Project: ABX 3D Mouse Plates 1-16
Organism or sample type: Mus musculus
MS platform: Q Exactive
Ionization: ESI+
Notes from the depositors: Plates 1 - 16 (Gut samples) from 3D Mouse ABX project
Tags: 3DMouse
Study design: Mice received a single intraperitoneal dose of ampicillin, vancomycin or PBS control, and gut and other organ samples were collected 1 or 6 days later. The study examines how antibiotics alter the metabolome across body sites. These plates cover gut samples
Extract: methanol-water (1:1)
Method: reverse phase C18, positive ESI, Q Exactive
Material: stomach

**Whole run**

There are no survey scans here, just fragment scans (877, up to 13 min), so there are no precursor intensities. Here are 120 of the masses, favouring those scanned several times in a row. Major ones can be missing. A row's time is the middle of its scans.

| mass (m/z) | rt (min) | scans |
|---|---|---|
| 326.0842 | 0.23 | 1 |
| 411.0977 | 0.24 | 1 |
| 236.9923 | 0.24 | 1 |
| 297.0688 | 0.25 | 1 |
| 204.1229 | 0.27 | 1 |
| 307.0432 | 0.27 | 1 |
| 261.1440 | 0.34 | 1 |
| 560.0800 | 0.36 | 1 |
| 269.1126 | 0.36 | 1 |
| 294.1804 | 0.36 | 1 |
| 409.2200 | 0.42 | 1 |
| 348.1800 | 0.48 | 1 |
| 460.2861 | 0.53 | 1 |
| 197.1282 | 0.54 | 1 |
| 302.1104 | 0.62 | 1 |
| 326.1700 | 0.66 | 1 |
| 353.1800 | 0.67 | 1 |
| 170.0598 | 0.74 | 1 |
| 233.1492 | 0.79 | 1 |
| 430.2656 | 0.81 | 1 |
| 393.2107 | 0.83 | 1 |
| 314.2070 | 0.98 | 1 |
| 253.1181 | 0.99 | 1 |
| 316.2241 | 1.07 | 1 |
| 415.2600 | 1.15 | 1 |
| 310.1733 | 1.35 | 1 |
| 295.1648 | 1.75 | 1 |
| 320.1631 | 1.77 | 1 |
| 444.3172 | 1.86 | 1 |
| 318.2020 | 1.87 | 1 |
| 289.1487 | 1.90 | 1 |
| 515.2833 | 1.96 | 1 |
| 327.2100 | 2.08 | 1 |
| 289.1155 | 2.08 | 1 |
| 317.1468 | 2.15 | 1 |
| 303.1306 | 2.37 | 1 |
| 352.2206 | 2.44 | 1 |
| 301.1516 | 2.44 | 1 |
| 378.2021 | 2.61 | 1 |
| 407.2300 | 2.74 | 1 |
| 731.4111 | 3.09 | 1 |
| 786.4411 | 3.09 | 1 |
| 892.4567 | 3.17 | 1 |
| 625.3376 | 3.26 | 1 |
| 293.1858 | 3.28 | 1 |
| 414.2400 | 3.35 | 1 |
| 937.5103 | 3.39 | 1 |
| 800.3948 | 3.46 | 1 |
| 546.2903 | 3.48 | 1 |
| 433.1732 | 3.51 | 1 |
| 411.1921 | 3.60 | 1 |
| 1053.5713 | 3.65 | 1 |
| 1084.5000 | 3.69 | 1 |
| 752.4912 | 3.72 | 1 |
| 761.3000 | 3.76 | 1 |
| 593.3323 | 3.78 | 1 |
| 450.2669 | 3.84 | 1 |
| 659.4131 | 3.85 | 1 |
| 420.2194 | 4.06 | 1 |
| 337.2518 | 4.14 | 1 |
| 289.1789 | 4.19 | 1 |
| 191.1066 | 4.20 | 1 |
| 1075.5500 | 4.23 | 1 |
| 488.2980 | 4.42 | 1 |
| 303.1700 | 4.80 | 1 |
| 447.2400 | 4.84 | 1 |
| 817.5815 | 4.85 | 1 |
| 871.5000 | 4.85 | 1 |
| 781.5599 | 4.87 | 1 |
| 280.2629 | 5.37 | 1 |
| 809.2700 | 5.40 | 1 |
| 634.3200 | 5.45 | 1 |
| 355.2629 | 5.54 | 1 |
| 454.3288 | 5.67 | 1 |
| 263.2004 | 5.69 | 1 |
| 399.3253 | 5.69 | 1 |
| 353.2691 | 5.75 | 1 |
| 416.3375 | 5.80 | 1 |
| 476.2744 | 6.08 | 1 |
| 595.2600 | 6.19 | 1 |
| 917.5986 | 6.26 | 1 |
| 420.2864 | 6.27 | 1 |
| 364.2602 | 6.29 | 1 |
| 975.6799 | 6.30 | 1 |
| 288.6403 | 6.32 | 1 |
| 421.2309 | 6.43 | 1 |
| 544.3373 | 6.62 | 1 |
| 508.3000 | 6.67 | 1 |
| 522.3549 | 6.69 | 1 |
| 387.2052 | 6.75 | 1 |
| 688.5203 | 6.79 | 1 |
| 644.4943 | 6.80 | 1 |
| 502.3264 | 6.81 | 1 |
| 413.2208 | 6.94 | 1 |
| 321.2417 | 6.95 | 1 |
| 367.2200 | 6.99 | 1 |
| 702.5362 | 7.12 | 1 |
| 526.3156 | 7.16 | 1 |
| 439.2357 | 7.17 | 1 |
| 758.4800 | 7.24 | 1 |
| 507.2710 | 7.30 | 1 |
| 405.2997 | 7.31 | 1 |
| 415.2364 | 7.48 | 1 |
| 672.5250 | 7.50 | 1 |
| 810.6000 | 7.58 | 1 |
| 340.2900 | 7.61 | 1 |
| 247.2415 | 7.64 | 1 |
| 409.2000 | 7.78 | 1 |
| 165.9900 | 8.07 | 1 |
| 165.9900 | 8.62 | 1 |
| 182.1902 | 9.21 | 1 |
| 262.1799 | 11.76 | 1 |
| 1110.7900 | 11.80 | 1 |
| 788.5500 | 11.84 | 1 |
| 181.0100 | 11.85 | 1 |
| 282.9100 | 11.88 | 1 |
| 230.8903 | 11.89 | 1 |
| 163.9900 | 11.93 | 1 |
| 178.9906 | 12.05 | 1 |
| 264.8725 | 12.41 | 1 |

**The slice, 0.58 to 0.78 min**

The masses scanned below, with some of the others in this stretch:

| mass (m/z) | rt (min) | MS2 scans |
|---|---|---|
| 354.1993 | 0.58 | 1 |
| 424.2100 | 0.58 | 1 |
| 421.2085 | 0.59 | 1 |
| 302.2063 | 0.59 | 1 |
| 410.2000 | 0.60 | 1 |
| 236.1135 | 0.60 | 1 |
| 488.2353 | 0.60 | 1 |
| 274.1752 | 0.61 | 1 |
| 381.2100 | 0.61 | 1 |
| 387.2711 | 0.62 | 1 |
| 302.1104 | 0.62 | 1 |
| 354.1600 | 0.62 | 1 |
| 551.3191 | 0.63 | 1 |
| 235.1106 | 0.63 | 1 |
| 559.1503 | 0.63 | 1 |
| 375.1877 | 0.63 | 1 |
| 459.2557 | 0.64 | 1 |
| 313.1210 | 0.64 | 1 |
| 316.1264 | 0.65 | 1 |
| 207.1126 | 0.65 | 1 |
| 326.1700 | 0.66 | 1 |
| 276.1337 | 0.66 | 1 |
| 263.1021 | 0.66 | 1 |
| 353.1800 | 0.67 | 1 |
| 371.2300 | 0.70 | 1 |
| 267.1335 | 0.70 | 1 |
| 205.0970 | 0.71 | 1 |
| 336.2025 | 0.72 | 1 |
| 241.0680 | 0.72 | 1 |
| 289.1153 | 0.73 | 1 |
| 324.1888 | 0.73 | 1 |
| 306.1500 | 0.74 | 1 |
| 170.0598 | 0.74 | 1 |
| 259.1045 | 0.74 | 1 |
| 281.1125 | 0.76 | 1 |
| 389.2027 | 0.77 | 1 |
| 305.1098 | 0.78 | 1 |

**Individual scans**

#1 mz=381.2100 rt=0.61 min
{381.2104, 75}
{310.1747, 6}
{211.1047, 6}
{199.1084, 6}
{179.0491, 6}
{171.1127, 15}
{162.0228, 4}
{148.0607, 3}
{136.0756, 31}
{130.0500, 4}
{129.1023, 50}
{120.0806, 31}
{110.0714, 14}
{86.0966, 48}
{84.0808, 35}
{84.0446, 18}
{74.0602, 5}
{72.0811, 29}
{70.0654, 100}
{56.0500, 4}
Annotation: Likely formula C16H30N4O5 ([M+Na]+, ion C16H30N4NaO5+). Another ion of the same compound would help confirm this.
Peak assignments: 56.0500 = C3H6N+; 70.0654 = C4H8N+; 72.0811 = C4H10N+; 74.0602 = C3H8NO+; 84.0446 = C4H6NO+; 84.0808 = C5H10N+; 86.0966 = C5H12N+; 110.0714 = C5H8N3+; 120.0806 = C8H10N+; 129.1023 = C6H13N2O+; 130.0500 = C5H8NO3+; 136.0756 = C8H10NO+; 171.1127 = C8H15N2O2+; 179.0491 = C13H7O+; 381.2104 = C16H30N4NaO5+ (precursor)

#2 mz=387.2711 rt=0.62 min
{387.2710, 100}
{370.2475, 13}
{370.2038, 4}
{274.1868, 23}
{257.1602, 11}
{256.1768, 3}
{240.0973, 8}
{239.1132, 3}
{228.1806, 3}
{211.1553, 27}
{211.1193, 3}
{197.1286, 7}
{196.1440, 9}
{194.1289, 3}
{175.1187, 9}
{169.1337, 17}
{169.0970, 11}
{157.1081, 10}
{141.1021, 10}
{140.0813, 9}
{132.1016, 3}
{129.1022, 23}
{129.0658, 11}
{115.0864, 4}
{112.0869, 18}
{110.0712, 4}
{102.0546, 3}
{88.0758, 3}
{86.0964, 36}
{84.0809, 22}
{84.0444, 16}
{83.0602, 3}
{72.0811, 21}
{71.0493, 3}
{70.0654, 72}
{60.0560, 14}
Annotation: Likely formula C17H34N6O4 ([M+H]+, ion C17H35N6O4+).
Peak assignments: 70.0654 = C4H8N+; 72.0811 = C4H10N+; 83.0602 = C4H7N2+; 84.0444 = C4H6NO+; 84.0809 = C5H10N+; 86.0964 = C5H12N+; 88.0758 = C4H10NO+; 110.0712 = C5H8N3+; 112.0869 = C5H10N3+; 115.0864 = C5H11N2O+; 129.0658 = C5H9N2O2+; 129.1022 = C6H13N2O+; 132.1016 = C6H14NO2+; 140.0813 = C6H10N3O+; 141.1021 = C7H13N2O+; 157.1081 = C6H13N4O+; 169.0970 = C8H13N2O2+; 169.1337 = C9H17N2O+; 175.1187 = C6H15N4O2+; 194.1289 = C10H16N3O+; 196.1440 = C10H18N3O+; 197.1286 = C10H17N2O2+; 211.1553 = C10H19N4O+; 256.1768 = C11H22N5O2+; 257.1602 = C11H21N4O3+; 274.1868 = C11H24N5O3+; 387.2710 = C17H35N6O4+ (precursor)

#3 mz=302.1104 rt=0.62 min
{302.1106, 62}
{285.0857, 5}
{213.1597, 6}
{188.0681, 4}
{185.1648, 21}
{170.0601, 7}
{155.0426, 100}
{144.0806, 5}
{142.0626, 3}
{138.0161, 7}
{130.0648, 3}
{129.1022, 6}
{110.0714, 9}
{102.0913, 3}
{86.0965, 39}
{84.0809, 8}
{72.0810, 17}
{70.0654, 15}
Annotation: Tentatively Phe-Asn, NC(=O)CC(NC(=O)C(N)Cc1ccccc1)C(=O)O or a related isomer (C13H17N3O4, [M+Na]+). Likely class: Carboxylic acids and derivatives.
Peak assignments: 70.0654 = C4H8N+; 72.0810 = C4H10N+; 84.0809 = C5H10N+; 86.0965 = C5H12N+; 110.0714 = C5H8N3+; 129.1022 = C6H13N2O+; 138.0161 = C4H5NNaO3+; 144.0806 = C10H10N+; 155.0426 = C4H8N2NaO3+; 170.0601 = C11H8NO+; 302.1106 = C13H17N3NaO4+ (precursor)

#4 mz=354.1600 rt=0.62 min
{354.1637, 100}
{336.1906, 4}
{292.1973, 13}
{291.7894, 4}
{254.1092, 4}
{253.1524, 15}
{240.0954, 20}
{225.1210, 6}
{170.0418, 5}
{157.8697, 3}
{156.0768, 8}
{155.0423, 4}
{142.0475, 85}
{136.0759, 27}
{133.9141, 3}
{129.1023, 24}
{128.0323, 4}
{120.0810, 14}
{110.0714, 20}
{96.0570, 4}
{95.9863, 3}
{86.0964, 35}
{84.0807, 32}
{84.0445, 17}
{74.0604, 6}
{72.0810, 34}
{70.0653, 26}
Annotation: By mass alone: 156.0768 C6H10N3O2+, 136.0759 C8H10NO+, 129.1023 C6H13N2O+, 120.0810 C8H10N+, 110.0714 C5H8N3+, 86.0964 C5H12N+, 84.0807 C5H10N+, 84.0445 C4H6NO+, 74.0604 C3H8NO+, 72.0810 C4H10N+, 70.0653 C4H8N+. Often a marker: 136.0759 (tyrosine immonium), 120.0810 (phenylalanine immonium), 110.0714 (histidine immonium); isomers are possible.

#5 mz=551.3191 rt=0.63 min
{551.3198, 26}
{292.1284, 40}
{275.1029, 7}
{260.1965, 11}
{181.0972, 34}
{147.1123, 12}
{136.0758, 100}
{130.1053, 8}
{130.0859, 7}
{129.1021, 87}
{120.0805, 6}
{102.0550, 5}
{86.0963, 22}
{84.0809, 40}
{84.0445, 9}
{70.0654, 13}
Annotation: Best ion formula, uncertain: C26H43N6O7+. Another ion of the same compound would help confirm this.
Peak assignments: 70.0654 = C4H8N+; 84.0445 = C4H6NO+; 84.0809 = C5H10N+; 86.0963 = C5H12N+; 102.0550 = C4H8NO2+; 120.0805 = C8H10N+; 129.1021 = C6H13N2O+; 130.0859 = C6H12NO2+; 136.0758 = C8H10NO+; 147.1123 = C6H15N2O2+; 181.0972 = C9H13N2O2+; 260.1965 = C12H26N3O3+; 275.1029 = C14H15N2O4+; 292.1284 = C14H18N3O4+; 551.3198 = C26H43N6O7+ (precursor)

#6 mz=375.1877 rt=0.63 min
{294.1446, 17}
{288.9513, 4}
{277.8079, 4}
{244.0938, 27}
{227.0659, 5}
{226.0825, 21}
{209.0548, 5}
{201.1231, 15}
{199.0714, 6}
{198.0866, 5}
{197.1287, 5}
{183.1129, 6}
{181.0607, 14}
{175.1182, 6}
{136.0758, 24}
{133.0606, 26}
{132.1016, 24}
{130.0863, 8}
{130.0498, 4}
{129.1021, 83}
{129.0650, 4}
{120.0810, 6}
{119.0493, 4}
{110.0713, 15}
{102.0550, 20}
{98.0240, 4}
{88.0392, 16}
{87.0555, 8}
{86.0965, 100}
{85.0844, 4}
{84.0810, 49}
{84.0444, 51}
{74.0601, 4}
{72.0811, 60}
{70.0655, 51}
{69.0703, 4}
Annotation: Likely formula C15H26N4O7 ([M+H]+, ion C15H27N4O7+).
Peak assignments: 70.0655 = C4H8N+; 72.0811 = C4H10N+; 74.0601 = C3H8NO+; 84.0444 = C4H6NO+; 84.0810 = C5H10N+; 86.0965 = C5H12N+; 87.0555 = C3H7N2O+; 88.0392 = C3H6NO2+; 102.0550 = C4H8NO2+; 110.0713 = C5H8N3+; 120.0810 = C8H10N+; 129.1021 = C6H13N2O+; 130.0863 = C6H12NO2+; 132.1016 = C6H14NO2+; 133.0606 = C4H9N2O3+; 136.0758 = C8H10NO+; 175.1182 = C6H15N4O2+; 181.0607 = C8H9N2O3+; 183.1129 = C9H15N2O2+; 197.1287 = C10H17N2O2+; 198.0866 = C8H12N3O3+; 199.0714 = C8H11N2O4+; 201.1231 = C9H17N2O3+; 226.0825 = C9H12N3O4+; 227.0659 = C9H11N2O5+; 244.0938 = C11H16O6+•; 294.1446 = C14H20N3O4+
Possible structures for C15H26N4O7 [M+H]+ (probability): 7% Gln-Asp-Ile, CCC(C)C(NC(=O)C(CC(=O)O)NC(=O)C(N)CCC(N)=O)C(=O)O; 3% Asn-Glu-Ile, CCC(C)C(NC(=O)C(CCC(=O)O)NC(=O)C(N)CC(N)=O)C(=O)O; 90% other

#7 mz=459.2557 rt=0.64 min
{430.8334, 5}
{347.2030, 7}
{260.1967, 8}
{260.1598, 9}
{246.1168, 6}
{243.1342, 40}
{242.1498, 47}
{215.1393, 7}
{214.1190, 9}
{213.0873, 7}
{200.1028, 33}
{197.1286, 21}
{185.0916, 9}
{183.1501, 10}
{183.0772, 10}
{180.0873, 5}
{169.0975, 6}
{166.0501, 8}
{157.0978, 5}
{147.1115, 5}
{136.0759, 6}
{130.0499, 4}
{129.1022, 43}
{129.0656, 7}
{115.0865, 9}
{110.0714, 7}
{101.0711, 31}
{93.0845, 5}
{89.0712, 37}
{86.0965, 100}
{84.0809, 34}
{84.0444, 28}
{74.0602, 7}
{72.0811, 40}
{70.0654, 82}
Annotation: Likely formula C19H34N6O7 ([M+H]+, ion C19H35N6O7+).
Peak assignments: 70.0654 = C4H8N+; 72.0811 = C4H10N+; 74.0602 = C3H8NO+; 84.0444 = C4H6NO+; 84.0809 = C5H10N+; 86.0965 = C5H12N+; 89.0712 = C3H9N2O+; 101.0711 = C4H9N2O+; 110.0714 = C5H8N3+; 115.0865 = C5H11N2O+; 129.0656 = C5H9N2O2+; 129.1022 = C6H13N2O+; 130.0499 = C5H8NO3+; 136.0759 = C8H10NO+; 157.0978 = C7H13N2O2+; 166.0501 = C8H8NO3+; 169.0975 = C8H13N2O2+; 183.0772 = C8H11N2O3+; 183.1501 = C10H19N2O+; 185.0916 = C8H13N2O3+; 197.1286 = C10H17N2O2+; 200.1028 = C8H14N3O3+; 213.0873 = C9H13N2O4+; 214.1190 = C9H16N3O3+; 215.1393 = C10H19N2O3+; 242.1498 = C11H20N3O3+; 243.1342 = C11H19N2O4+; 260.1598 = C11H22N3O4+; 260.1967 = C12H26N3O3+; 347.2030 = C13H27N6O5+

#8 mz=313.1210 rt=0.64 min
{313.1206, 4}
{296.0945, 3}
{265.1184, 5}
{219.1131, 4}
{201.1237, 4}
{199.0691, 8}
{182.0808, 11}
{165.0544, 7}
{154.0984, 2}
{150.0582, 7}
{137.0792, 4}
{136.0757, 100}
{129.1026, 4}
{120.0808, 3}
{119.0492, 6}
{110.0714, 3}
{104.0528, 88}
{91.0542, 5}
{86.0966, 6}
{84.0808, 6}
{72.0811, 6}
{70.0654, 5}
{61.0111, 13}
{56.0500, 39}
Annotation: Likely Methionyl-tyrosine, CSCCC(N)C(=O)NC(Cc1ccc(O)cc1)C(=O)O or a close isomer (C14H20N2O4S, [M+H]+). Likely class: Carboxylic acids and derivatives.
Peak assignments: 56.0500 = C3H6N+; 61.0111 = C2H5S+; 70.0654 = C4H8N+; 72.0811 = C4H10N+; 84.0808 = C5H10N+; 86.0966 = C5H12N+; 91.0542 = C7H7+; 104.0528 = C4H10NS+; 119.0492 = C8H7O+; 129.1026 = C6H13N2O+; 136.0757 = C8H10NO+; 150.0582 = C5H12NO2S+; 165.0544 = C9H9O3+; 182.0808 = C9H12NO3+; 219.1131 = C12H15N2O2+ loss of C2H6O2S; 265.1184 = C13H17N2O4+ loss of CH4S; 313.1206 = C14H21N2O4S+ (precursor)

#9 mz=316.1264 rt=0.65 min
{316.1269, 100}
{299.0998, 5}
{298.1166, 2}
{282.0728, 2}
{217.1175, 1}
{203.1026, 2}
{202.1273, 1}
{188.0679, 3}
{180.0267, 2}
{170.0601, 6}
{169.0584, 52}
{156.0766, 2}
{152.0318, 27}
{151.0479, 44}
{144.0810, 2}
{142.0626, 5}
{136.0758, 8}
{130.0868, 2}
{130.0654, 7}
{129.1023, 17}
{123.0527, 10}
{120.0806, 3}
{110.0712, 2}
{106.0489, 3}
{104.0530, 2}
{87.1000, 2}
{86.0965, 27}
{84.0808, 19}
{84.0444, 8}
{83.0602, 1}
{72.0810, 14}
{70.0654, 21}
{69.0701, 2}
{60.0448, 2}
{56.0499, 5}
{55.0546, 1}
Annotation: Likely Phe-Gln, NC(=O)CCC(NC(=O)C(N)Cc1ccccc1)C(=O)O or a close isomer (C14H19N3O4, [M+Na]+). Likely class: Carboxylic acids and derivatives.
Peak assignments: 56.0499 = C3H6N+; 70.0654 = C4H8N+; 72.0810 = C4H10N+; 84.0444 = C4H6NO+; 84.0808 = C5H10N+; 86.0965 = C5H12N+; 110.0712 = C5H8N3+; 120.0806 = C8H10N+; 123.0527 = C4H8N2NaO+; 129.1023 = C6H13N2O+; 130.0654 = C9H8N+; 136.0758 = C8H10NO+; 142.0626 = C8H9NNa+; 151.0479 = C5H8N2NaO2+; 152.0318 = C5H7NNaO3+; 169.0584 = C5H10N2NaO3+; 180.0267 = C6H7NNaO4+; 188.0679 = C9H11NNaO2+; 299.0998 = C14H16N2NaO4+ loss of NH3; 316.1269 = C14H19N3NaO4+ (precursor)

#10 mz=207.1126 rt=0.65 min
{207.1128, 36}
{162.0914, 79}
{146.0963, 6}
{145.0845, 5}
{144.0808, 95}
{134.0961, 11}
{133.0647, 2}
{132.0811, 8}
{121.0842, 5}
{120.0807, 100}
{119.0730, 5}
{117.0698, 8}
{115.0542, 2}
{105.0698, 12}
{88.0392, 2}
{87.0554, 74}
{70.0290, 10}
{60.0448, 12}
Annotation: Composition C11H15N2O2+; not identified further.
Peak assignments: 60.0448 = C2H6NO+; 70.0290 = C3H4NO+; 87.0554 = C3H7N2O+; 105.0698 = C8H9+; 117.0698 = C9H9+ loss of C2H6N2O2; 120.0807 = C8H10N+ loss of C3H5NO2; 132.0811 = C9H10N+ loss of C2H5NO2; 134.0961 = C9H12N+ loss of C2H3NO2; 144.0808 = C10H10N+ loss of CH5NO2; 146.0963 = C10H12N+ loss of CH3NO2; 162.0914 = C10H12NO+ loss of CH3NO; 207.1128 = C11H15N2O2+ (precursor)

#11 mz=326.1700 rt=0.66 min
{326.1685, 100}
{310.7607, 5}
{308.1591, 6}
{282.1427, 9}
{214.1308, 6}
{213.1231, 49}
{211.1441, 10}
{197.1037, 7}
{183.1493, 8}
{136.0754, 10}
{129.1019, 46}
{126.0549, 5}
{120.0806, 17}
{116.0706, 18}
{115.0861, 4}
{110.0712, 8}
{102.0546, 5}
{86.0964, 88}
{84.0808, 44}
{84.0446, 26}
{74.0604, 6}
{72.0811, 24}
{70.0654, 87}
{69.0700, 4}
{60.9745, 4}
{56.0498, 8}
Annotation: Likely formula C13H25N3O5 ([M+Na]+, ion C13H25N3NaO5+).
Peak assignments: 56.0498 = C3H6N+; 69.0700 = C5H9+; 70.0654 = C4H8N+; 72.0811 = C4H10N+; 74.0604 = C3H8NO+; 84.0446 = C4H6NO+; 84.0808 = C5H10N+; 86.0964 = C5H12N+; 102.0546 = C4H8NO2+; 110.0712 = C5H8N3+; 115.0861 = C5H11N2O+; 116.0706 = C5H10NO2+; 120.0806 = C8H10N+; 126.0549 = C6H8NO2+; 129.1019 = C6H13N2O+; 136.0754 = C8H10NO+; 183.1493 = C10H19N2O+; 211.1441 = C11H19N2O2+; 213.1231 = C10H17N2O3+; 282.1427 = C11H21N3NaO4+ loss of C2H4O; 308.1591 = C13H23N3NaO4+ loss of H2O; 326.1685 = C13H25N3NaO5+ (precursor)

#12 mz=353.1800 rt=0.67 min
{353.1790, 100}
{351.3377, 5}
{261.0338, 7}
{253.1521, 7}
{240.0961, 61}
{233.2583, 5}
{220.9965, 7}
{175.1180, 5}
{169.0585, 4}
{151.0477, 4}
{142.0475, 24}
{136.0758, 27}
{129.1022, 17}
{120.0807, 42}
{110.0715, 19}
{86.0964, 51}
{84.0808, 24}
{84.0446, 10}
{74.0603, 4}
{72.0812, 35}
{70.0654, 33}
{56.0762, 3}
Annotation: By mass alone: 136.0758 C8H10NO+, 129.1022 C6H13N2O+, 120.0807 C8H10N+, 110.0715 C5H8N3+, 86.0964 C5H12N+, 84.0808 C5H10N+, 84.0446 C4H6NO+, 74.0603 C3H8NO+, 72.0812 C4H10N+, 70.0654 C4H8N+. Often a marker: 136.0758 (tyrosine immonium), 120.0807 (phenylalanine immonium), 110.0715 (histidine immonium); isomers are possible.

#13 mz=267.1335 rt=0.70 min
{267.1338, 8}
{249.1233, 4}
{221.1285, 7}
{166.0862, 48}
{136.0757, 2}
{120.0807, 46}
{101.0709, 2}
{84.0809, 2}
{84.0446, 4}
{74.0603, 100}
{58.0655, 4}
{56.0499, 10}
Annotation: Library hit: H-Thr-Phe-OH; C13H18N2O4; [M+H]+; CC(O)C(N)C(=O)NC(Cc1ccccc1)C(=O)O.
Peak assignments: 56.0499 = C3H6N+; 58.0655 = C3H8N+; 74.0603 = C3H8NO+; 84.0446 = C4H6NO+; 84.0809 = C5H10N+; 101.0709 = C4H9N2O+; 120.0807 = C8H10N+ phenylalanine immonium; 136.0757 = C8H10NO+; 166.0862 = C9H12NO2+ (*NC(Cc1ccccc1)C(=O)O); 221.1285 = C12H17N2O2+ loss of CH2O2; 249.1233 = C13H17N2O3+ loss of H2O; 267.1338 = C13H19N2O4+ (precursor)

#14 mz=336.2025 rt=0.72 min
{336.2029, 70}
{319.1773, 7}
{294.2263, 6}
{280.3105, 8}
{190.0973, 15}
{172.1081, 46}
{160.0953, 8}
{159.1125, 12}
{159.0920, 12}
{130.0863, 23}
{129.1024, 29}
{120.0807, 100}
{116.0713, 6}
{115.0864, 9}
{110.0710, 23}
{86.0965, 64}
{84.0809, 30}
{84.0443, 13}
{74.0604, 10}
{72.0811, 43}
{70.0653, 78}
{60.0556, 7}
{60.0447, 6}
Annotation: Likely formula C16H25N5O3 ([M+H]+, ion C16H26N5O3+). Likely class: Carboxylic acids and derivatives.
Peak assignments: 60.0447 = C2H6NO+; 70.0653 = C4H8N+; 72.0811 = C4H10N+; 74.0604 = C3H8NO+; 84.0443 = C4H6NO+; 84.0809 = C5H10N+; 86.0965 = C5H12N+; 110.0710 = C5H8N3+; 115.0864 = C5H11N2O+; 116.0713 = C5H10NO2+; 120.0807 = C8H10N+; 129.1024 = C6H13N2O+; 130.0863 = C6H12NO2+; 159.0920 = C10H11N2+; 159.1125 = C7H15N2O2+; 172.1081 = C7H14N3O2+; 190.0973 = C10H12N3O+; 319.1773 = C16H23N4O3+ loss of NH3; 336.2029 = C16H26N5O3+ (precursor)
Possible structures for C16H25N5O3 [M+H]+ (probability): 12% COC(=O)C(CCCNC(=N)N)NC(=O)C(N)Cc1ccccc1 (in silico); 6% N=C(N)NCCCCC(NC(=O)C(N)Cc1ccccc1)C(=O)O (in silico); 82% other

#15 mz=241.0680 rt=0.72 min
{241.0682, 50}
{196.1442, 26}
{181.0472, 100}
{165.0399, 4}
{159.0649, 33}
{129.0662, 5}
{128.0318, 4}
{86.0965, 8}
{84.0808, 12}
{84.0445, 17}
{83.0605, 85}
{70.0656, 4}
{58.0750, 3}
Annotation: Mass differences fit C2H4O2 to 181.0472. By mass alone: 84.0445 C4H6NO+, 83.0605 C4H7N2+. Often a marker: 84.0445 (glutamate or glutamine fragment); isomers are possible.

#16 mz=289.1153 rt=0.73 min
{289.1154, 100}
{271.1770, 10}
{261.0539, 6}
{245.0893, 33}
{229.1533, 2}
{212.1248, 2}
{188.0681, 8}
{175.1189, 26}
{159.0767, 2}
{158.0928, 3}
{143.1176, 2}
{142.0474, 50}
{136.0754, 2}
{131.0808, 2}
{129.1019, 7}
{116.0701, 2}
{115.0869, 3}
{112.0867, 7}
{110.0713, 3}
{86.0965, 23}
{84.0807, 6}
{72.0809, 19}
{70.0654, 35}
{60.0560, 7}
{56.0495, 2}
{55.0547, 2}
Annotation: Appears at about the same time as scan 13, and together they fit one molecule, C13H18N2O4, as [M+H]+ there and [M+Na]+ here. Likely H-Thr-Phe-OH, CC(O)C(N)C(=O)NC(Cc1ccccc1)C(=O)O or a close isomer (C13H18N2O4, [M+Na]+). Likely class: Carboxylic acids and derivatives.
Peak assignments: 55.0547 = C4H7+; 70.0654 = C4H8N+; 72.0809 = C4H10N+; 84.0807 = C5H10N+; 86.0965 = C5H12N+; 115.0869 = C5H11N2O+; 116.0701 = C5H10NO2+; 129.1019 = C6H13N2O+; 131.0808 = C5H11N2O2+; 136.0754 = C8H10NO+; 142.0474 = C4H9NNaO3+; 143.1176 = C7H15N2O+; 188.0681 = C9H11NNaO2+; 245.0893 = C11H14N2NaO3+ loss of C2H4O; 289.1154 = C13H18N2NaO4+ (precursor)

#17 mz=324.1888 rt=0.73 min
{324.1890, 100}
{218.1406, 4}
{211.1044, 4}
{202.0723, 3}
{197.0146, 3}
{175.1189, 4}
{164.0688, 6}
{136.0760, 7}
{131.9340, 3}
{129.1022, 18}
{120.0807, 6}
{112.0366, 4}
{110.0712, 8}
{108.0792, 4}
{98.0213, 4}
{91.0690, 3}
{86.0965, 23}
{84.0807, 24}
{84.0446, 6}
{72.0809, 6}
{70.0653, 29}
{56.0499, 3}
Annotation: Likely formula C14H27N3O4 ([M+Na]+, ion C14H27N3NaO4+).
Peak assignments: 56.0499 = C3H6N+; 70.0653 = C4H8N+; 72.0809 = C4H10N+; 84.0446 = C4H6NO+; 84.0807 = C5H10N+; 86.0965 = C5H12N+; 98.0213 = C2H5NNaO2+; 108.0792 = C5H11NNa+; 110.0712 = C5H8N3+; 112.0366 = C3H7NNaO2+; 120.0807 = C8H10N+; 129.1022 = C6H13N2O+; 136.0760 = C8H10NO+; 164.0688 = C7H11NNaO2+; 211.1044 = C8H16N2NaO3+; 218.1406 = C13H18N2O+•; 324.1890 = C14H27N3NaO4+ (precursor)

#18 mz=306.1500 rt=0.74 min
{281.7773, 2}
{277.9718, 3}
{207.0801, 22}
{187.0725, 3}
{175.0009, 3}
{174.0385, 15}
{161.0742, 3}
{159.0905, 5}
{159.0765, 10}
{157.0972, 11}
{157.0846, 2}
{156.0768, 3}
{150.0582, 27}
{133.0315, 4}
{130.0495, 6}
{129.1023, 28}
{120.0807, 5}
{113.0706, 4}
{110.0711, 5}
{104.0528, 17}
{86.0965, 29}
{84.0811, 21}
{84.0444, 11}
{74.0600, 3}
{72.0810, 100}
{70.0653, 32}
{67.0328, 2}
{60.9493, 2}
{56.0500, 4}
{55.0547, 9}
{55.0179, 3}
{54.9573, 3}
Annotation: By mass alone: 159.0765 C6H11N2O3+, 157.0972 C7H13N2O2+, 129.1023 C6H13N2O+, 120.0807 C8H10N+, 86.0965 C5H12N+, 84.0811 C5H10N+, 84.0444 C4H6NO+, 72.0810 C4H10N+, 70.0653 C4H8N+, 55.0547 C4H7+. Often a marker: 86.0965 (leucine or isoleucine immonium), 84.0811 (lysine or pipecolate immonium), 70.0653 (proline immonium); isomers are possible.

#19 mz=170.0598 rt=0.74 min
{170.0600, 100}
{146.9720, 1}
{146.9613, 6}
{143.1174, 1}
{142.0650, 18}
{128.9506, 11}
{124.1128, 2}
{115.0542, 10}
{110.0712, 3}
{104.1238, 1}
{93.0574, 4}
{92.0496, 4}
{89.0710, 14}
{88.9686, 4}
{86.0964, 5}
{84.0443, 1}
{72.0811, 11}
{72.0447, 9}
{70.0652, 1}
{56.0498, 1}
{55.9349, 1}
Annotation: [M+H-H2O]+ of C11H9NO2; best candidate, uncertain: Indoleacrylic acid, O=C(O)C=Cc1c[nH]c2ccccc12.

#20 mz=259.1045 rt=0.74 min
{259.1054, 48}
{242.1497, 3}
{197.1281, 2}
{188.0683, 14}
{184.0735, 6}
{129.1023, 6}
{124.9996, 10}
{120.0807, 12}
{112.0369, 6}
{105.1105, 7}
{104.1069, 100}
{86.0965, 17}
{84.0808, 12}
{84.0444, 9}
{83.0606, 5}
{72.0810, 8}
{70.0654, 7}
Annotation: Composition C12H16N2NaO3+; not identified further. Another ion of the same compound would help confirm this.

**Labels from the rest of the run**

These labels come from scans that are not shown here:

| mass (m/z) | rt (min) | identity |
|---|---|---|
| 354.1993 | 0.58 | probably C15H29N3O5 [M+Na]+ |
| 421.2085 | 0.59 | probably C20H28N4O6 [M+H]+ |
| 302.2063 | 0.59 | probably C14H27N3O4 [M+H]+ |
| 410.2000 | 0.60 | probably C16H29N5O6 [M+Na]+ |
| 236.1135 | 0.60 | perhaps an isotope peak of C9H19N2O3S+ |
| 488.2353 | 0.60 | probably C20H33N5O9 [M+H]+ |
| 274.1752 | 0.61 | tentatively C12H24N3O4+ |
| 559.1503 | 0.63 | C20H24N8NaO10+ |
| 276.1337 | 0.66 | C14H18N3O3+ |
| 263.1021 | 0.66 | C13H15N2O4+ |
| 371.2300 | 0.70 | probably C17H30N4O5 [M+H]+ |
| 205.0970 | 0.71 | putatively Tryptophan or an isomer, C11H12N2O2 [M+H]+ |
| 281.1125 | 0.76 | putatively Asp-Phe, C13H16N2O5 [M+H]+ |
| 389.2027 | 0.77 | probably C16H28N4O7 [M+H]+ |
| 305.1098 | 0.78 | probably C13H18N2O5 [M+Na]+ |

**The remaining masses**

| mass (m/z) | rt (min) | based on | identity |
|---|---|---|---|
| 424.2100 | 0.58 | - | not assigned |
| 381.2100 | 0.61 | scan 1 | probably C16H30N4O5 [M+Na]+ |
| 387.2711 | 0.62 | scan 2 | probably C17H34N6O4 [M+H]+ |
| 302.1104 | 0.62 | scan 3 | tentatively Phe-Asn or an isomer, C13H17N3O4 [M+Na]+ |
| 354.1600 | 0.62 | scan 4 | not assigned |
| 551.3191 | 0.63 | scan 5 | tentatively C26H43N6O7+ |
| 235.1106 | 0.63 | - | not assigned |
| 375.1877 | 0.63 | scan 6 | probably C15H26N4O7 [M+H]+ |
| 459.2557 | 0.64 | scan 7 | probably C19H34N6O7 [M+H]+ |
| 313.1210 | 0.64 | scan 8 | likely Methionyl-tyrosine or an isomer, C14H20N2O4S [M+H]+ |
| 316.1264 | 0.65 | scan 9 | likely Phe-Gln or an isomer, C14H19N3O4 [M+Na]+ |
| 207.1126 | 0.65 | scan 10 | C11H15N2O2+ |
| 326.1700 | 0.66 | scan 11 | probably C13H25N3O5 [M+Na]+ |
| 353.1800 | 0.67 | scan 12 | not assigned |
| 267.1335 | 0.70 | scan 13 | putatively H-Thr-Phe-OH, C13H18N2O4 [M+H]+ |
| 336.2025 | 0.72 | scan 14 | probably C16H25N5O3 [M+H]+ |
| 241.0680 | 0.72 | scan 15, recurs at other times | not assigned (perhaps background, or a peak's tail) |
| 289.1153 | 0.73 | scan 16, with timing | probably [M+Na]+ of the molecule that gives 267.1335 (putatively H-Thr-Phe-OH) |
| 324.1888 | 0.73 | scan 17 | probably C14H27N3O4 [M+Na]+ |
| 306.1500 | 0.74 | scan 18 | not assigned |
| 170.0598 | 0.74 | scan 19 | tentatively Indoleacrylic acid, C11H9NO2 [M+H-H2O]+ |
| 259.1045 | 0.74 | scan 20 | probably C12H16N2NaO3+ |

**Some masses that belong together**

- At 0.70 min, 2 masses probably come from one molecule, putatively H-Thr-Phe-OH (C13H18N2O4): 267.1335 [M+H]+ and 289.1153 [M+Na]+.